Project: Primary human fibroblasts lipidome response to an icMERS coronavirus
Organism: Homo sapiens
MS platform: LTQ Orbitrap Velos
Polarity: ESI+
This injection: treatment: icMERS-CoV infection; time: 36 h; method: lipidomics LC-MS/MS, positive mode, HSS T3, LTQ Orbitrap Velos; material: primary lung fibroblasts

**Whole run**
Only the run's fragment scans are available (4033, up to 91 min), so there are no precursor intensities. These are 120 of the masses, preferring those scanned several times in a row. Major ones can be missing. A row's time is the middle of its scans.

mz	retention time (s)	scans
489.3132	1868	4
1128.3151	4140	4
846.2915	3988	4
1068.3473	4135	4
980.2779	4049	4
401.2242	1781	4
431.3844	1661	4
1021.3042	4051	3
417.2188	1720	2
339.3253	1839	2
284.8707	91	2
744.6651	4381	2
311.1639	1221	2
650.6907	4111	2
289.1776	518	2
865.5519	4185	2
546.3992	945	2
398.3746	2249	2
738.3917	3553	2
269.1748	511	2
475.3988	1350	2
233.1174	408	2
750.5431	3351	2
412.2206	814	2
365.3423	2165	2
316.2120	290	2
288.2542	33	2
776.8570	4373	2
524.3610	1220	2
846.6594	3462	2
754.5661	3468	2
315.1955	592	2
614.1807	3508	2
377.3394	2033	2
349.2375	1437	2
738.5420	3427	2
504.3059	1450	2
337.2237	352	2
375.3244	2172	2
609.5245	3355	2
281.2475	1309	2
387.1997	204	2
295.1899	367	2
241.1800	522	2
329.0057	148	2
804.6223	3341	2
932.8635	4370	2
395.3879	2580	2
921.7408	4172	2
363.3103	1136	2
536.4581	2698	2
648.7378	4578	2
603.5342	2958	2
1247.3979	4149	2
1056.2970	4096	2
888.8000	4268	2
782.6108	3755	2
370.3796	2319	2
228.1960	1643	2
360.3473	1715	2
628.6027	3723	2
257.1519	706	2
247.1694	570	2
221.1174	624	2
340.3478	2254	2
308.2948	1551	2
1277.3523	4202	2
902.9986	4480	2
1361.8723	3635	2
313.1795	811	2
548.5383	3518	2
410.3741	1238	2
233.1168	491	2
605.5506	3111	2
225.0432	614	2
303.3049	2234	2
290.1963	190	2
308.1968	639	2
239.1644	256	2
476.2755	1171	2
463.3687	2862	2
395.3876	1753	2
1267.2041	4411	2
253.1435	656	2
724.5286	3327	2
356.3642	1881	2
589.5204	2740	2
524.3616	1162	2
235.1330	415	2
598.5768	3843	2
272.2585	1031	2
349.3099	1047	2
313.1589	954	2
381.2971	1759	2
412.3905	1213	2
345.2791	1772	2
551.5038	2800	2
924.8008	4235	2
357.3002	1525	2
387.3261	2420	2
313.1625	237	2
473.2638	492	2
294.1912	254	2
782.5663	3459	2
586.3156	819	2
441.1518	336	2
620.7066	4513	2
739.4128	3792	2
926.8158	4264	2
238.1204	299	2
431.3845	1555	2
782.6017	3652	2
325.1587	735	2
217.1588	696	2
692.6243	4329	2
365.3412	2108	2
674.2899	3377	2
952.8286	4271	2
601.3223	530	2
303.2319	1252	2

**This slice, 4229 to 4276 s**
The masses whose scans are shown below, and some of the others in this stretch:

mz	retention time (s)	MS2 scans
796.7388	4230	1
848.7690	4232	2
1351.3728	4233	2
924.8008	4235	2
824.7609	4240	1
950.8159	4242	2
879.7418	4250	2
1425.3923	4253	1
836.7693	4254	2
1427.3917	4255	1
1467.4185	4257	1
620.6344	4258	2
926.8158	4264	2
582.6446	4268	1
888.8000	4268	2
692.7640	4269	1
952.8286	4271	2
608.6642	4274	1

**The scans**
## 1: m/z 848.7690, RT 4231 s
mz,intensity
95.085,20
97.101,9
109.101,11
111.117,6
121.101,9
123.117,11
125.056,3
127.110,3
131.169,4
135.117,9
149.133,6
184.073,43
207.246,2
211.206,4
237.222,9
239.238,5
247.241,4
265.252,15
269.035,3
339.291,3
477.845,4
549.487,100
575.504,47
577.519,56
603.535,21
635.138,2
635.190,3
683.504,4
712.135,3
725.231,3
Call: Lipid: TG 50:2 (C53H98O6, [M+NH4]+).
Fragment ions:
603.535 = C39H71O4+
577.519 = C37H69O4+
575.504 = C37H67O4+
549.487 = C35H65O4+
265.252 = C18H33O+
247.241 = C18H31+
237.222 = C16H29O+
135.117 = C10H15+
123.117 = C9H15+
121.101 = C9H13+
111.117 = C8H15+
109.101 = C8H13+
97.101 = C7H13+
95.085 = C7H11+

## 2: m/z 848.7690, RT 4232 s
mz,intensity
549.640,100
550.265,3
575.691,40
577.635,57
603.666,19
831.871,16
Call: Tentative composition C53H102NO6+.

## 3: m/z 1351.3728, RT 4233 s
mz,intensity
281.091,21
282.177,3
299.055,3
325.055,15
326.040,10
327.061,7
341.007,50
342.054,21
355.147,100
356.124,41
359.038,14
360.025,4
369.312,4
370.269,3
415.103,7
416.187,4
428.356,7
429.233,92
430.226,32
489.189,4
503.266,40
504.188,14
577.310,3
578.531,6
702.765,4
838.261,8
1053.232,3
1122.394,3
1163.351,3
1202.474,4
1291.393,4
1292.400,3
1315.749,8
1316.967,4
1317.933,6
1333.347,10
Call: Reads as siloxane background ion. A better scan would help confirm this. Estimated probability 0.93.

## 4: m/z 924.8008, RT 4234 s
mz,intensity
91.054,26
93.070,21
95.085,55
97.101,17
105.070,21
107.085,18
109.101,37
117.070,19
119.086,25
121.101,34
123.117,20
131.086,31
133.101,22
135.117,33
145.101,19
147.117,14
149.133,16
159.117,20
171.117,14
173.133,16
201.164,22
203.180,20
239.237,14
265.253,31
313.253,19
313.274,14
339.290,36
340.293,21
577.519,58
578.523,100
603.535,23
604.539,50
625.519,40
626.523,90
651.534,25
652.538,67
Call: Level 3: TG 56:6 | C59H102O6 | [M+NH4]+.
Fragment ions:
651.534 = C43H71O4+
625.519 = C41H69O4+
603.535 = C39H71O4+
577.519 = C37H69O4+
339.290 = C21H39O3+
313.274 = C19H37O3+
313.253 = C22H33O+
265.253 = C18H33O+
239.237 = C16H31O+
203.180 = C15H23+
201.164 = C15H21+
173.133 = C13H17+
171.117 = C13H15+
159.117 = C12H15+
149.133 = C11H17+
147.117 = C11H15+
145.101 = C11H13+
135.117 = C10H15+
133.101 = C10H13+
131.086 = C10H11+
123.117 = C9H15+
121.101 = C9H13+
119.086 = C9H11+
117.070 = C9H9+
109.101 = C8H13+
107.085 = C8H11+
105.070 = C8H9+
97.101 = C7H13+
95.085 = C7H11+
93.070 = C7H9+
91.054 = C7H7+

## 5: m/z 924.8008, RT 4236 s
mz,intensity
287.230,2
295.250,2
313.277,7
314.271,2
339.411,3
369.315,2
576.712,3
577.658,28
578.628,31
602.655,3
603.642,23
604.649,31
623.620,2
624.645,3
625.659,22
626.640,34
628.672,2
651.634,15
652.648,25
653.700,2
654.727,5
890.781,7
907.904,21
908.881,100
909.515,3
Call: Tentative composition C59H106NO6+.

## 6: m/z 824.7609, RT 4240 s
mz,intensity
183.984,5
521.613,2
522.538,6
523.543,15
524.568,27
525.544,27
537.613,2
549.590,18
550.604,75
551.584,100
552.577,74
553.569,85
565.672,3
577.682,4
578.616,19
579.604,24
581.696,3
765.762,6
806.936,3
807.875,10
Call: Tentative composition C51H100NO6+. What was isolated is the M+2 isotope of that ion.

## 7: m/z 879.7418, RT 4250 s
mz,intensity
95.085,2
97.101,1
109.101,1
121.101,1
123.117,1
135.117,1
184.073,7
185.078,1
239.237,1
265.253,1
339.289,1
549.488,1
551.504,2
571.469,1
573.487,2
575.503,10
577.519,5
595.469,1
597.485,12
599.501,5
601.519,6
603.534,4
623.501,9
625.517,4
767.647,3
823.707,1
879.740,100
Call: Low-mass fragments fit 135.117 C10H15+, 123.117 C9H15+, 121.101 C9H13+, 109.101 C8H13+, 97.101 C7H13+, 95.085 C7H11+.

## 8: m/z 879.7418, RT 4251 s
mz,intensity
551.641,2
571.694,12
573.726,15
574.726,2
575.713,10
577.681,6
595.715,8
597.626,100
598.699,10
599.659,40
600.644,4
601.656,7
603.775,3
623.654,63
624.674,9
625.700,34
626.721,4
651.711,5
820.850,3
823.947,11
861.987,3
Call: The ion is C55H100NaO6+. A better scan would help confirm this.

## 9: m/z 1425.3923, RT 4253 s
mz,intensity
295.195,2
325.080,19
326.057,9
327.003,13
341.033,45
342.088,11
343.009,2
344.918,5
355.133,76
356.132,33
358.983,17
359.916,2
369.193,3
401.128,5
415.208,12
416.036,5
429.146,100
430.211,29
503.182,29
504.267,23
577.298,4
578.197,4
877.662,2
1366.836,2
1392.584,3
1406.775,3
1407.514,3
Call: Reads as siloxane background ion. A better scan would help confirm this. Estimated probability 0.93.

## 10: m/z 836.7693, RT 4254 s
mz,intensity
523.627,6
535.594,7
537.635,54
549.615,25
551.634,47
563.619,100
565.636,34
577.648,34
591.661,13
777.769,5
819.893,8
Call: The ion is C52H102NO6+. A better scan would help confirm this.

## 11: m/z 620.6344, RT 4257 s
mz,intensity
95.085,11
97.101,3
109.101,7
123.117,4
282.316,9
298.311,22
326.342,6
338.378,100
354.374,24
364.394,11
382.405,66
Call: The ion is C41H82NO2+. Estimated probability 0.97.
Fragment ions:
382.405 = C25H52NO+
364.394 = C25H50N+
354.374 = C23H48NO+
338.378 = C23H48N+
326.342 = C21H44NO+
298.311 = C19H40NO+
282.316 = C19H40N+
109.101 = C8H13+
95.085 = C7H11+

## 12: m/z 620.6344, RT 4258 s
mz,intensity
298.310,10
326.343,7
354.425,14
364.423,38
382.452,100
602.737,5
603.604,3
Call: The ion is C41H82NO2+. A better scan would help confirm this.

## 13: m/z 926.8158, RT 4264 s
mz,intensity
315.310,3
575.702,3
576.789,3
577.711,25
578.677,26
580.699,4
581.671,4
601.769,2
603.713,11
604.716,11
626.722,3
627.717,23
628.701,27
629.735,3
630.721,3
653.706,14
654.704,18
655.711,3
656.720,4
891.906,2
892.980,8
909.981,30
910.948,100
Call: Tentative composition C59H108NO6+.

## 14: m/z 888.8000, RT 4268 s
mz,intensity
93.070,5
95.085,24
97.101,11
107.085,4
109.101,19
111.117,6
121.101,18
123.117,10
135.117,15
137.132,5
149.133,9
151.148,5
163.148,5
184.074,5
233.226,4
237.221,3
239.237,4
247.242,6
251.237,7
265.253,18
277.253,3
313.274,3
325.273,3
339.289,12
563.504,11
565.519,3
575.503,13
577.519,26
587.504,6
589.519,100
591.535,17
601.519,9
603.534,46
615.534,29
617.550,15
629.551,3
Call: triacylglycerol; TG 53:3; C56H102O6; [M+NH4]+.
Fragment ions:
617.550 = C40H73O4+
615.534 = C40H71O4+
603.534 = C39H71O4+
601.519 = C39H69O4+
591.535 = C38H71O4+
589.519 = C38H69O4+
587.504 = C38H67O4+
577.519 = C37H69O4+
575.503 = C37H67O4+
563.504 = C36H67O4+
339.289 = C21H39O3+
265.253 = C18H33O+
251.237 = C17H31O+
247.242 = C18H31+
239.237 = C16H31O+
233.226 = C17H29+
163.148 = C12H19+
151.148 = C11H19+
149.133 = C11H17+
137.132 = C10H17+
135.117 = C10H15+
123.117 = C9H15+
121.101 = C9H13+
111.117 = C8H15+
109.101 = C8H13+
107.085 = C8H11+
97.101 = C7H13+
95.085 = C7H11+
93.070 = C7H9+

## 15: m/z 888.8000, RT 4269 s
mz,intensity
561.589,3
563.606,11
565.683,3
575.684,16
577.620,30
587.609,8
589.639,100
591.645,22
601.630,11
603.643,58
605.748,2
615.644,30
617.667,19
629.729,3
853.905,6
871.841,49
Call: Tentative composition C56H106NO6+.

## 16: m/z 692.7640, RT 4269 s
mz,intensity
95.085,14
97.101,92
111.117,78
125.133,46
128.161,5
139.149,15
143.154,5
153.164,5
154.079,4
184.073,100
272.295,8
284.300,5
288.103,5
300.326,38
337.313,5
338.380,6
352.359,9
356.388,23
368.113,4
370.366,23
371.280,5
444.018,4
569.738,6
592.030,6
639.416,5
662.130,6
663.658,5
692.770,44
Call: Low-mass fragments fit 153.164 C11H21+, 139.149 C10H19+, 125.133 C9H17+, 111.117 C8H15+, 97.101 C7H13+, 95.085 C7H11+.

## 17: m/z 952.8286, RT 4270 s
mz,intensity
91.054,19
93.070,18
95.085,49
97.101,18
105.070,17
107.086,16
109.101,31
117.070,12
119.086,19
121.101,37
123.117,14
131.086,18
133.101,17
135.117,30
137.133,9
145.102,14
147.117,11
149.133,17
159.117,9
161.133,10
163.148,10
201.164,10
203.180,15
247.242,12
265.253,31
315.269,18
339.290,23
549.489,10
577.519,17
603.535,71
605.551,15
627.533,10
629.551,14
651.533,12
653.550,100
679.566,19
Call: [M+NH4]+ of TG 58:6, C61H106O6 (rule-based lipid annotation).
Fragment ions:
679.566 = C45H75O4+
653.550 = C43H73O4+
651.533 = C43H71O4+
629.551 = C41H73O4+
627.533 = C41H71O4+
605.551 = C39H73O4+
603.535 = C39H71O4+
577.519 = C37H69O4+
549.489 = C35H65O4+
339.290 = C21H39O3+
315.269 = C22H35O+
265.253 = C18H33O+
247.242 = C18H31+
203.180 = C15H23+
201.164 = C15H21+
163.148 = C12H19+
161.133 = C12H17+
159.117 = C12H15+
149.133 = C11H17+
147.117 = C11H15+
145.102 = C11H13+
137.133 = C10H17+
135.117 = C10H15+
133.101 = C10H13+
131.086 = C10H11+
123.117 = C9H15+
121.101 = C9H13+
119.086 = C9H11+
117.070 = C9H9+
109.101 = C8H13+
107.086 = C8H11+
105.070 = C8H9+
97.101 = C7H13+
95.085 = C7H11+
93.070 = C7H9+
91.054 = C7H7+

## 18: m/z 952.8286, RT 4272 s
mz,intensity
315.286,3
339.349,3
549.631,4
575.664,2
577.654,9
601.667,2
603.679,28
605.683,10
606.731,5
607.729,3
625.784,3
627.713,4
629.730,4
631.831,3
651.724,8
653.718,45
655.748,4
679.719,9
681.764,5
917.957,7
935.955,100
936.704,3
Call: Tentative composition C61H110NO6+. A better scan would help confirm this. Some main peaks are unassigned, so the spectrum may be mixed.

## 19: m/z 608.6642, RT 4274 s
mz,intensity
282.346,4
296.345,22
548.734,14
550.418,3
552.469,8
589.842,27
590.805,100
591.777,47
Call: Reads as inorganic or metal-containing ion. Estimated probability 0.65.

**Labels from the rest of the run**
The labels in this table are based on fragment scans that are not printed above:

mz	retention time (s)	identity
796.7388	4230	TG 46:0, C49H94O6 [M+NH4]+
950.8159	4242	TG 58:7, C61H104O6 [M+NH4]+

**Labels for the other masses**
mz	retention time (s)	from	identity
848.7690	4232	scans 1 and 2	TG 50:2, C53H98O6 [M+NH4]+
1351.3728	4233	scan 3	probably a siloxane background ion
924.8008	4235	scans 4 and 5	TG 56:6, C59H102O6 [M+NH4]+
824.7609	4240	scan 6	perhaps an isotope peak of C51H100NO6+
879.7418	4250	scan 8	probably C55H100NaO6+
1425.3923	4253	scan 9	probably a siloxane background ion
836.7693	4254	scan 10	probably C52H102NO6+
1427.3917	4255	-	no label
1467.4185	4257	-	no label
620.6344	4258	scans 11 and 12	C41H82NO2+
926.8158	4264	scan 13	tentatively C59H108NO6+
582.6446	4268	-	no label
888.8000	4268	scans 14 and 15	TG 53:3, C56H102O6 [M+NH4]+
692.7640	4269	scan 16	no label
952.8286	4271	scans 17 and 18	TG 58:6, C61H106O6 [M+NH4]+
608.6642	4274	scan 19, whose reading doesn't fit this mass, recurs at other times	no label (perhaps background, or a peak's tail)